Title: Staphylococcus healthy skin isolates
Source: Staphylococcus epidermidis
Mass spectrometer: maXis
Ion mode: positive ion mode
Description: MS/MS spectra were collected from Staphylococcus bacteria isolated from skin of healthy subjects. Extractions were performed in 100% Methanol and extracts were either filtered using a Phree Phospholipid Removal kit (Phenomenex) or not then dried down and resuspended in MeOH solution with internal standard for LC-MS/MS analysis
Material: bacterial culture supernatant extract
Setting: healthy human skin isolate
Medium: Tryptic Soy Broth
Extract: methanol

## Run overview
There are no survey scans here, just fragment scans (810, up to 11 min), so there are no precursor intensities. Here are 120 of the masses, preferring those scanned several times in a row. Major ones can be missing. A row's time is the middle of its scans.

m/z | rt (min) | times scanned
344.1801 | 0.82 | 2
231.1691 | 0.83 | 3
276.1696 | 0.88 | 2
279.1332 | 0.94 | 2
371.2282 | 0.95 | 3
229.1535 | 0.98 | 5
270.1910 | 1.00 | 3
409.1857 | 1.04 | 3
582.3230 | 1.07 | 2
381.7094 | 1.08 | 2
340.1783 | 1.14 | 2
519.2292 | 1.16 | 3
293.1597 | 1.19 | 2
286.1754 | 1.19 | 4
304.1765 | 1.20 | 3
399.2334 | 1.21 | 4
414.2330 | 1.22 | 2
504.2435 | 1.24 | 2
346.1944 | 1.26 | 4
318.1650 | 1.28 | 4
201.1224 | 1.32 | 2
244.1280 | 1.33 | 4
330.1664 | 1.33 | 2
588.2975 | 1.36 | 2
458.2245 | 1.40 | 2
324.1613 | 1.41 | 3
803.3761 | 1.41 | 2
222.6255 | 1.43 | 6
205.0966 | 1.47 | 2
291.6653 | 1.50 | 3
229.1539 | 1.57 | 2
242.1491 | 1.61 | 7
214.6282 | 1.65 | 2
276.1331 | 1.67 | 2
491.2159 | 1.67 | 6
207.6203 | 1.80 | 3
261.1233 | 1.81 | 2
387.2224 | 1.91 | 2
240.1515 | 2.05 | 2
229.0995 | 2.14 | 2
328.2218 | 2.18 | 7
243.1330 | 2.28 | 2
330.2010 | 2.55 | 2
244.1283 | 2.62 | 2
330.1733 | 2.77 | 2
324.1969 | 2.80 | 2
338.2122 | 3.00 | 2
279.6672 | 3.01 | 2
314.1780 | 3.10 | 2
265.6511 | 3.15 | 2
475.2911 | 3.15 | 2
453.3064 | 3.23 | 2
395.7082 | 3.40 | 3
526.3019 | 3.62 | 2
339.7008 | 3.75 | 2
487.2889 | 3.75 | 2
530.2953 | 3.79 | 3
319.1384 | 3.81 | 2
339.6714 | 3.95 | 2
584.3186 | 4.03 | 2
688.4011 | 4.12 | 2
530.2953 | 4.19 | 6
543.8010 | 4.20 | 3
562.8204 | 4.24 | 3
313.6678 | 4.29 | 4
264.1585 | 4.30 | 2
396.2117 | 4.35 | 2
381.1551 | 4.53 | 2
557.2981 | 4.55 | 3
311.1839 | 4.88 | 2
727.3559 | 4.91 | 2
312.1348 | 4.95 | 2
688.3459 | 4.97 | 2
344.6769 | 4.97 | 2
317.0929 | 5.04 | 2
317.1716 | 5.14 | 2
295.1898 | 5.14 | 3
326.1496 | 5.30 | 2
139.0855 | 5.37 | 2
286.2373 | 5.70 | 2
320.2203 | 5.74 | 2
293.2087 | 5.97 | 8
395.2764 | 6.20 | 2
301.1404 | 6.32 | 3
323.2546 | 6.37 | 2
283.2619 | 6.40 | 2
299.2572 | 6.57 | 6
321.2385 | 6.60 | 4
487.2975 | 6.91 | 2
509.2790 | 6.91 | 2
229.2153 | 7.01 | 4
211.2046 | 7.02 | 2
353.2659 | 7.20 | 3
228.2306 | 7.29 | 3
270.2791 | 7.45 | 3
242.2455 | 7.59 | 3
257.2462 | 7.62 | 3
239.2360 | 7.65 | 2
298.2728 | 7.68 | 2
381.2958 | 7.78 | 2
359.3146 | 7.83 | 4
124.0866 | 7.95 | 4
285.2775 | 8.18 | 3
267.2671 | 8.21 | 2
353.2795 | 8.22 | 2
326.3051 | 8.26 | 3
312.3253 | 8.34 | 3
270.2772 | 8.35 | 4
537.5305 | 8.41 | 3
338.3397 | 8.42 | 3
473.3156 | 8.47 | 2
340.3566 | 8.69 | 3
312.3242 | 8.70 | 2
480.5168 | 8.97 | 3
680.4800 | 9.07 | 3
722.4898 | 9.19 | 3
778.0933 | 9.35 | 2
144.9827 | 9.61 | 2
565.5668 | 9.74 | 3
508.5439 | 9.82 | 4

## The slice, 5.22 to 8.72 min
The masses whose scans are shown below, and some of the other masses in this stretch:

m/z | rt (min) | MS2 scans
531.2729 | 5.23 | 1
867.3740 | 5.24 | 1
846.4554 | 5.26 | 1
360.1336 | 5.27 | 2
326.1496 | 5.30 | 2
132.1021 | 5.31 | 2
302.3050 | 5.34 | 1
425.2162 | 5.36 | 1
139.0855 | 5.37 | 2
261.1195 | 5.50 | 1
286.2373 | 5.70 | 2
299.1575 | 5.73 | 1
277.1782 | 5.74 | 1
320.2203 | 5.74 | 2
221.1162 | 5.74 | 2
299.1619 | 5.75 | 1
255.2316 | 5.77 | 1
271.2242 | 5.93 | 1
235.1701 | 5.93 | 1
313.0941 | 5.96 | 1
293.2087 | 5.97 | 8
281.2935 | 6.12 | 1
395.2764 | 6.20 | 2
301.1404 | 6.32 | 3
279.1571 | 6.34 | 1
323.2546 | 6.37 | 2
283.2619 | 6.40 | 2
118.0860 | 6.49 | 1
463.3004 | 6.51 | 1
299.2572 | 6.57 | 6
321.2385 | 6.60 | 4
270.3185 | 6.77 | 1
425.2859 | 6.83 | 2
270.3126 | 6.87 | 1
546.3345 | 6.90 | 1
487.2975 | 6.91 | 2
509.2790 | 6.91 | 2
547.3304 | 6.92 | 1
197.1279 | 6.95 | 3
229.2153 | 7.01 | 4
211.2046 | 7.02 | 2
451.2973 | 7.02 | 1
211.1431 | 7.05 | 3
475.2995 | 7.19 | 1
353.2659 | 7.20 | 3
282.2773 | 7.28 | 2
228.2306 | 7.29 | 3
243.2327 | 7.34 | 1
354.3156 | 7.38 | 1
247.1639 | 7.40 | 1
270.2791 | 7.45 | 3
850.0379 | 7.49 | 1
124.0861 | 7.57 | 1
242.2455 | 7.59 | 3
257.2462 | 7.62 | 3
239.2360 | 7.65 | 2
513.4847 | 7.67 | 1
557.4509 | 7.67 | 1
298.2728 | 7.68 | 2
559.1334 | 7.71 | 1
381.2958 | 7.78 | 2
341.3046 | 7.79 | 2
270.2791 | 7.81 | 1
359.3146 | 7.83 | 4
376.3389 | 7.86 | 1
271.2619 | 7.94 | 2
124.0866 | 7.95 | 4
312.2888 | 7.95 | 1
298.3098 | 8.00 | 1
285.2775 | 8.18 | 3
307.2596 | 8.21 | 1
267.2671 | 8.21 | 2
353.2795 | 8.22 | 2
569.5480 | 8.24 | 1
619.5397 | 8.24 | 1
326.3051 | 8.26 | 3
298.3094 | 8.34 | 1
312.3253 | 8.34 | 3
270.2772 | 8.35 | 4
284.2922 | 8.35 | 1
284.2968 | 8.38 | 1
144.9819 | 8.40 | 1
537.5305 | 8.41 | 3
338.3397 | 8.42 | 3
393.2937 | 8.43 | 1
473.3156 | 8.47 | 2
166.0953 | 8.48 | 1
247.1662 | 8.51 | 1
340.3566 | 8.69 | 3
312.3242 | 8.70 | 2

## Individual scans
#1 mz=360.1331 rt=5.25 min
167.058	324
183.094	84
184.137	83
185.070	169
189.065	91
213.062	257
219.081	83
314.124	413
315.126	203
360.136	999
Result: Composition C21H18N3O3+; not identified further. A better scan would help confirm this.

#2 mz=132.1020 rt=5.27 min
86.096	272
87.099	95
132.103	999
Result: C6H14NO2+; most likely C6H13NO2 as [M+H]+. No structure assigned. A better scan would help confirm this. Estimated probability 0.90.
Ranked candidates for C6H13NO2 [M+H]+:
- Leucine, CC(C)CC(N)C(=O)O, p=0.45
- Isoleucine, CCC(C)C(N)C(=O)O, p=0.07
- something else, p=0.48
Peaks:
- 86.096 C5H12N+ (CH2O2 lost)
- 132.103 precursor

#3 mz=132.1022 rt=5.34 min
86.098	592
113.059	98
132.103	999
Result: Composition C6H14NO2+; not identified further. A better scan would help confirm this.

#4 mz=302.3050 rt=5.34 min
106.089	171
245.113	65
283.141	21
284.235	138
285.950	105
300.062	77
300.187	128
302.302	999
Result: Best ion formula, uncertain: C18H40NO2+.

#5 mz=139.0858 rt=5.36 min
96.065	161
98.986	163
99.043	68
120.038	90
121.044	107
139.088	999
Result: Best ion formula, uncertain: C7H11N2O+.

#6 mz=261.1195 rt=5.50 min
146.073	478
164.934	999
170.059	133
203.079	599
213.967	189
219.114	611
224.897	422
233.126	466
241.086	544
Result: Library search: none. Formula: undetermined. Mass differences fit CO to 233.126, C3H9NO2 to 170.059.

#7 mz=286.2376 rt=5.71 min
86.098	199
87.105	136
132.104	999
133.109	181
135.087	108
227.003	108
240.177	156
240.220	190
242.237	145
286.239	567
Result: [M+H]+ of C16H31NO3; a weak lead is Leu-C10:0, CCCCCCCCCC(=O)NC(CC(C)C)C(=O)O or something close to it. Estimated probability 0.52. Class: Carboxylic acids and derivatives.
Peaks:
- 86.098 C5H12N+
- 132.104 C6H14NO2+ (C10H18O lost)
- 286.239 precursor

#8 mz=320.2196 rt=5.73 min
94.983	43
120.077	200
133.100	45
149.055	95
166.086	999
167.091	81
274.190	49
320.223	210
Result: [M+H]+ of C19H29NO3; best candidate, uncertain: Phe-C10:0, CCCCCCCCCC(=O)NC(Cc1ccccc1)C(=O)O. Estimated probability 0.62.
Ranked candidates for C19H29NO3 [M+H]+:
- Phe-C10:0, CCCCCCCCCC(=O)NC(Cc1ccccc1)C(=O)O, p=0.62
- something else, p=0.38
Peaks:
- 133.100 C10H13+ (C9H17NO3 lost)
- 166.086 C9H12NO2+ (C10H18O lost)
- 320.223 precursor

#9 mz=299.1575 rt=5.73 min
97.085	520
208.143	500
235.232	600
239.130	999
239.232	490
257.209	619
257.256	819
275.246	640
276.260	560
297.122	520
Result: Best ion formula, uncertain: C17H24NaO3+. This ion alone may not settle the call.

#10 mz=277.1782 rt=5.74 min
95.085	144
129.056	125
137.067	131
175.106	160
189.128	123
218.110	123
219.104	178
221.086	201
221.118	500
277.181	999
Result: Composition C17H25O3+; not identified further. A better scan would help confirm this.

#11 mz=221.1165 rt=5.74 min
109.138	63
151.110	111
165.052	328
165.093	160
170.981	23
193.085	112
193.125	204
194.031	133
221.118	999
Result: Composition C13H17O3+; not identified further. A better scan would help confirm this.

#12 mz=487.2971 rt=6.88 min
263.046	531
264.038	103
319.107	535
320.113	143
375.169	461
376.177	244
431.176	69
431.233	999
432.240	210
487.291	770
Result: [M+H]+ of C29H43O4P; best candidate, uncertain: CC(C)(C)c1cc2c(c(C(C)(C)C)c1)OP(=O)(O)Oc1c(cc(C(C)(C)C)cc1C(C)(C)C)C2. Estimated probability 0.54. Class: Organic phosphoric acids and derivatives.
Ranked candidates for C29H43O4P [M+H]+:
- CC(C)(C)c1cc2c(c(C(C)(C)C)c1)OP(=O)(O)Oc1c(cc(C(C)(C)C)cc1C(C)(C)C)C2, p=0.54
- COP1(=O)Oc2c(cc(C(C)(C)C)cc2C(C)(C)C)-c2cc(C(C)(C)C)cc(C(C)(C)C)c2O1, p=0.03
- CC(C)(C)c1cc(C(C)(C)C)c2cc1Cc1cc(c(C(C)(C)C)cc1C(C)(C)C)OP(=O)(O)O2, p=0.03
- something else, p=0.40
Peaks:
- 263.046 C13H12O4P+
- 319.107 C17H20O4P+ (C12H24 lost)
- 375.169 C21H28O4P+ (C8H16 lost)
- 431.233 C25H36O4P+ (C4H8 lost)
- 487.291 precursor

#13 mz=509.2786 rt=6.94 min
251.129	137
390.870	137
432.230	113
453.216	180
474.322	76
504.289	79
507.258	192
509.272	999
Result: Comes out with scan 12, and together they fit one molecule, C29H43O4P, as [M+H]+ there and [M+Na]+ here. That would make the ion C29H43NaO4P+.

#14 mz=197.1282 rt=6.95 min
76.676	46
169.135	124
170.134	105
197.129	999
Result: Best ion formula, uncertain: C10H17N2O2+. A better scan would help confirm this.

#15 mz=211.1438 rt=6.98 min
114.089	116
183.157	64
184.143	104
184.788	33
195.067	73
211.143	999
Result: Best ion formula, uncertain: C11H19N2O2+.

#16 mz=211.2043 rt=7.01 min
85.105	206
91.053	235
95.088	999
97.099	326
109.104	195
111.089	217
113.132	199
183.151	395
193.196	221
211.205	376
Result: Best ion formula, uncertain: C14H27O+.

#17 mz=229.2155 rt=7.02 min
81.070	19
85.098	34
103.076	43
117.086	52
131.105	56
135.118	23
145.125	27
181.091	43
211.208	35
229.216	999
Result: C14H29O2+; most likely C14H28O2 as [M+H]+. No structure assigned.

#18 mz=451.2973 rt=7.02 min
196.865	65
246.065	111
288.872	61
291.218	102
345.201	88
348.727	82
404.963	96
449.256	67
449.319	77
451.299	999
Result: Best ion formula, uncertain: C24H44NaO6+. This ion alone may not settle the call.

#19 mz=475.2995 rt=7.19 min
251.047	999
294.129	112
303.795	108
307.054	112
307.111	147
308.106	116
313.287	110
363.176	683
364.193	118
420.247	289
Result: Composition C28H44O4P+; not identified further. A better scan would help confirm this. Much of the strong signal is not assigned to this ion.

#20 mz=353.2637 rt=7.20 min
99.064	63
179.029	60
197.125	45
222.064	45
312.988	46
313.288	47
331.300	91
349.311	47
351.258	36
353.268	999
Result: Best ion formula, uncertain: C19H38NaO4+. This ion alone may not settle the call.

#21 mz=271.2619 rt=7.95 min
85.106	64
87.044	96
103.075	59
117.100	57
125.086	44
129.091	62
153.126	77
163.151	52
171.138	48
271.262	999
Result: Best ion formula, uncertain: C17H35O2+.

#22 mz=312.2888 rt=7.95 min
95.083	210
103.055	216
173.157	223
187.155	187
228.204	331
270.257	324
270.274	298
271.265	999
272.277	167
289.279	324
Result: Composition C19H38NO2+; not identified further. Much of the strong signal is not assigned to this ion.

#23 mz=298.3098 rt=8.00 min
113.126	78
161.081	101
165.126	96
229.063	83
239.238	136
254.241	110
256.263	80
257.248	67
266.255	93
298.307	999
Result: Best ion formula, uncertain: C19H40NO+.

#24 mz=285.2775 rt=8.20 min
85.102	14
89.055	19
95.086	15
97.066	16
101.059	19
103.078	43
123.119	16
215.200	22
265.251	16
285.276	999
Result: Best ion formula, uncertain: C18H37O2+.

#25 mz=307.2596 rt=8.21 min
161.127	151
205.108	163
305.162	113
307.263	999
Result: Composition C18H36NaO2+; not identified further. This ion alone may not settle the call.

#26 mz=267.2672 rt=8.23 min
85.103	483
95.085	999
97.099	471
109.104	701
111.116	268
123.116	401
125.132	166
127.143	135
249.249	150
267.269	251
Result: Composition C18H35O+; not identified further. A better scan would help confirm this. Estimated probability 0.97.
Peaks:
- 95.085 C7H11+ (C11H24O lost)
- 97.099 C7H13+ (C11H22O lost)
- 111.116 C8H15+ (C10H20O lost)
- 123.116 C9H15+ (C9H20O lost)
- 125.132 C9H17+ (C9H18O lost)
- 267.269 precursor

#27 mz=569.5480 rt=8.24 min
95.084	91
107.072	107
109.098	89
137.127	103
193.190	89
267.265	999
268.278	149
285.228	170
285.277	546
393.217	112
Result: Best ion formula, uncertain: C36H73O4+. Estimated probability 0.86.
Peaks:
- 95.084 C7H11+
- 107.072 C4H11O3+
- 267.265 C18H35O+
- 285.277 C18H37O2+

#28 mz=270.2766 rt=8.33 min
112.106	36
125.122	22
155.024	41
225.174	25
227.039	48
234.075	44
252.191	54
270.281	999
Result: Best ion formula, uncertain: C17H36NO+. A better scan would help confirm this.

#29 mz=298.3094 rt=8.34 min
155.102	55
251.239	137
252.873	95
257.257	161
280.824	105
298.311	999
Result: Best ion formula, uncertain: C19H40NO+.

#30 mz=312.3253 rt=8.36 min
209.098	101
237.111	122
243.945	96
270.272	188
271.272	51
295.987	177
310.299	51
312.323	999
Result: Best ion formula, uncertain: C20H42NO+. A better scan would help confirm this.

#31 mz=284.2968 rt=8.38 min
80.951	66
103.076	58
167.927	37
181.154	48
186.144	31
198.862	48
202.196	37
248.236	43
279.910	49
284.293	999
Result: Best ion formula, uncertain: C18H38NO+. A better scan would help confirm this.

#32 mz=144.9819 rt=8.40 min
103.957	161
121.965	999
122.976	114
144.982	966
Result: Likely inorganic or metal-containing ion. Estimated probability 0.80.

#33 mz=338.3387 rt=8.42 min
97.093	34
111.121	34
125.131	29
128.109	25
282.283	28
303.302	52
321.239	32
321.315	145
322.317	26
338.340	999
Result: Best ion formula, uncertain: C22H44NO+.

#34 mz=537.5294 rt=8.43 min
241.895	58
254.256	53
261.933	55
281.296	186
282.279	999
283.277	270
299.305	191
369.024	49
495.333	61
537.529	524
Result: [M+H]+ of C34H68N2O2; a weak lead is N-[2-(hexadecanoylamino)ethyl]hexadecanamide, CCCCCCCCCCCCCCCC(=O)NCCNC(=O)CCCCCCCCCCCCCCC or something close to it. Estimated probability 0.63.
Peaks:
- 281.296 C18H37N2+
- 282.279 C18H36NO+
- 283.277 C17H35N2O+
- 299.305 C18H39N2O+
- 537.529 precursor

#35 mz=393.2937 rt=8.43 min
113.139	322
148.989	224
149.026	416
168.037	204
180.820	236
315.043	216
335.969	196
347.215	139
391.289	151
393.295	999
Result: Best ion formula, uncertain: C24H41O4+. A better scan would help confirm this. Much of the strong signal is not assigned to this ion.

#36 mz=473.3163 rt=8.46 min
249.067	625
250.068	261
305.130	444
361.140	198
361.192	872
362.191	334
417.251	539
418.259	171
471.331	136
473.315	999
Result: C29H46O3P+; most likely C29H45O3P as [M+H]+. No structure assigned. Estimated probability 0.90.
Ranked candidates for C29H45O3P [M+H]+:
- CC(C)(C)c1ccc(OP(C)(=O)Oc2ccc(C(C)(C)C)cc2C(C)(C)C)c(C(C)(C)C)c1, p=0.25
- bis(2,4-ditert-butylphenyl) methyl phosphite, COP(Oc1ccc(C(C)(C)C)cc1C(C)(C)C)Oc1ccc(C(C)(C)C)cc1C(C)(C)C, p=0.14
- Cc1cc(C(C)(C)C)c(OP(O)Oc2ccc(C(C)(C)C)cc2C(C)(C)C)c(C(C)(C)C)c1, p=0.11
- something else, p=0.50
Peaks:
- 305.130 C17H22O3P+ (C12H24 lost)
- 361.192 C21H30O3P+ (C8H16 lost)
- 417.251 C25H38O3P+ (C4H8 lost)
- 473.315 precursor

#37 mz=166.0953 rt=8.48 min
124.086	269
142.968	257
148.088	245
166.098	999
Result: C8H12N3O+; most likely C8H11N3O as [M+H]+. No structure assigned. A better scan would help confirm this. Estimated probability 0.73.
Peaks:
- 124.086 C6H10N3+ (C2H2O lost)
- 148.088 C8H10N3+ (H2O lost)
- 166.098 precursor

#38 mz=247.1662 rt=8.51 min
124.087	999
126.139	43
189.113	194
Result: Best ion formula, uncertain: C12H19N6+. A better scan would help confirm this. Estimated probability 0.86.
Peaks:
- 124.087 C6H10N3+ (C6H9N3 lost)
- 189.113 C10H13N4+ (C2H6N2 lost)

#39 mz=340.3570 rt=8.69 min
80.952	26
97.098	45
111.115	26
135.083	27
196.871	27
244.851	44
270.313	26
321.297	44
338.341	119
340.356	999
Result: Best ion formula, uncertain: C22H46NO+. A better scan would help confirm this.

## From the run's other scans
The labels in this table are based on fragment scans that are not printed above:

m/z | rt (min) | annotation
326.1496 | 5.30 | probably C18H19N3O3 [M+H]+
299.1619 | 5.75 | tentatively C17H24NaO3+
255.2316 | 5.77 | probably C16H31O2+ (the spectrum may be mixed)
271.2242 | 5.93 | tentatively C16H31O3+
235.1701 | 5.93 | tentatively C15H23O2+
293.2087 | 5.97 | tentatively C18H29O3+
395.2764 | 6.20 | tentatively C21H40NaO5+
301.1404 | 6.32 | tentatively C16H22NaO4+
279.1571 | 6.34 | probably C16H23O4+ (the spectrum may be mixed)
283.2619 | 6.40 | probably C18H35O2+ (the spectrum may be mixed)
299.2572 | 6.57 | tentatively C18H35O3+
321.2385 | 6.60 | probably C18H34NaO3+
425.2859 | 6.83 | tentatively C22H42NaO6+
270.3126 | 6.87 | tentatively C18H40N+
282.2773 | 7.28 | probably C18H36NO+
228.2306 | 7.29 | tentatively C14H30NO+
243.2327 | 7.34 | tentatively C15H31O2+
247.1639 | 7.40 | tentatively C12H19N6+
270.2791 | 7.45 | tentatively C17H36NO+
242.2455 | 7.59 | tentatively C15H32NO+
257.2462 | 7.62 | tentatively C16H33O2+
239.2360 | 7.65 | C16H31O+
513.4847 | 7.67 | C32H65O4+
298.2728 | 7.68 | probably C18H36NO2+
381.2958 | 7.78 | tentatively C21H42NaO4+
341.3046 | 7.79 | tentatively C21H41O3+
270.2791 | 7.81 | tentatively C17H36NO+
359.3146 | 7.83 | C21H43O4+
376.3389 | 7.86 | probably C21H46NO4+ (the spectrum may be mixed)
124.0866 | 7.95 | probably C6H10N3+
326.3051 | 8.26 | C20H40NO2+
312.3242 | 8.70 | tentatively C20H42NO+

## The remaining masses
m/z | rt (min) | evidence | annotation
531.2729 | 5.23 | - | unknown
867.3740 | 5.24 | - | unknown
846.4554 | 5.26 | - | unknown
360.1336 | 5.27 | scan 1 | probably C21H18N3O3+
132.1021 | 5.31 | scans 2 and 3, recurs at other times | probably C6H13NO2 [M+H]+ (perhaps background, or a peak's tail)
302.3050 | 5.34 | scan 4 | tentatively C18H40NO2+
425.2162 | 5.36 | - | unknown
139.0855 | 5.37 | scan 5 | tentatively C7H11N2O+
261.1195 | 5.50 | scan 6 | unknown
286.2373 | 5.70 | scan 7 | tentatively Leu-C10:0 or an isomer, C16H31NO3 [M+H]+
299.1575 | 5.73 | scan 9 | tentatively C17H24NaO3+
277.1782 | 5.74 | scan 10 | probably C17H25O3+
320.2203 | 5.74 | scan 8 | tentatively Phe-C10:0, C19H29NO3 [M+H]+
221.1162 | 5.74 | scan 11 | probably C13H17O3+
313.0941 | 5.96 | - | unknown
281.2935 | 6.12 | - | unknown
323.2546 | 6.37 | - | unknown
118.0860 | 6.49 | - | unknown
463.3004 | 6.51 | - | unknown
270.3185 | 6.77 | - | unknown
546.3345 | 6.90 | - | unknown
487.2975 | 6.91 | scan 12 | tentatively CC(C)(C)c1cc2c(c(C(C)(C)C)c1)OP(=O)(O)Oc1c(cc(C(C)(C)C)cc1C(C)(C)C)C2, C29H43O4P [M+H]+, usually a lab contaminant
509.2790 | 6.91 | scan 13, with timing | probably [M+Na]+ of the molecule that gives 487.2975 (C29H43O4P), usually a lab contaminant
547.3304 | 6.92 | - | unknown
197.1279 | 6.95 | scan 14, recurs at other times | tentatively C10H17N2O2+ (perhaps background, or a peak's tail)
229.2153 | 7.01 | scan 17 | probably C14H28O2 [M+H]+
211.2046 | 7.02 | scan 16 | tentatively C14H27O+
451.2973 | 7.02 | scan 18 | tentatively C24H44NaO6+
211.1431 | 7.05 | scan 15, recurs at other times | tentatively C11H19N2O2+ (perhaps background, or a peak's tail)
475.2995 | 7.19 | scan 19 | probably C28H44O4P+ (the spectrum may be mixed)
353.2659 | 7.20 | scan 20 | tentatively C19H38NaO4+
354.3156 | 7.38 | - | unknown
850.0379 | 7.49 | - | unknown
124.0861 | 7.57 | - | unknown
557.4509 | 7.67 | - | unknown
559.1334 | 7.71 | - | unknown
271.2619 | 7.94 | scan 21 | tentatively C17H35O2+
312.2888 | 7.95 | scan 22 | probably C19H38NO2+ (the spectrum may be mixed)
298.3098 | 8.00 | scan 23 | tentatively C19H40NO+
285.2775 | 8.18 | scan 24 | tentatively C18H37O2+
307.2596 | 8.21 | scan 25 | probably C18H36NaO2+
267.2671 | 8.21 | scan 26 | probably C18H35O+
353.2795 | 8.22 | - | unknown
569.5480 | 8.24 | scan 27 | tentatively C36H73O4+
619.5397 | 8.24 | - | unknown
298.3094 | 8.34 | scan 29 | tentatively C19H40NO+
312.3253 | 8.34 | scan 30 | tentatively C20H42NO+
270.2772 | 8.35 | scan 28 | tentatively C17H36NO+
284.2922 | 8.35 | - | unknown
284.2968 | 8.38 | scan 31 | tentatively C18H38NO+
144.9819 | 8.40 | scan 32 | probably an inorganic or metal-containing ion
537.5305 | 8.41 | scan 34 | tentatively N-[2-(hexadecanoylamino)ethyl]hexadecanamide or an isomer, C34H68N2O2 [M+H]+, usually a lab contaminant
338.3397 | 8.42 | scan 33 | tentatively C22H44NO+
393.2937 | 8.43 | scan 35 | tentatively C24H41O4+ (the spectrum may be mixed)
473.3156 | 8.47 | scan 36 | probably C29H45O3P [M+H]+
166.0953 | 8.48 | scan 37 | probably C8H11N3O [M+H]+
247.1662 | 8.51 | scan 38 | tentatively C12H19N6+
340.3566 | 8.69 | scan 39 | tentatively C22H46NO+

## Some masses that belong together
- At 6.91 min, 2 masses probably come from one molecule, tentatively CC(C)(C)c1cc2c(c(C(C)(C)C)c1)OP(=O)(O)Oc1c(cc(C(C)(C)C)cc1C(C)(C)C)C2 (C29H43O4P), usually a lab contaminant: 487.2975 [M+H]+ and 509.2790 [M+Na]+.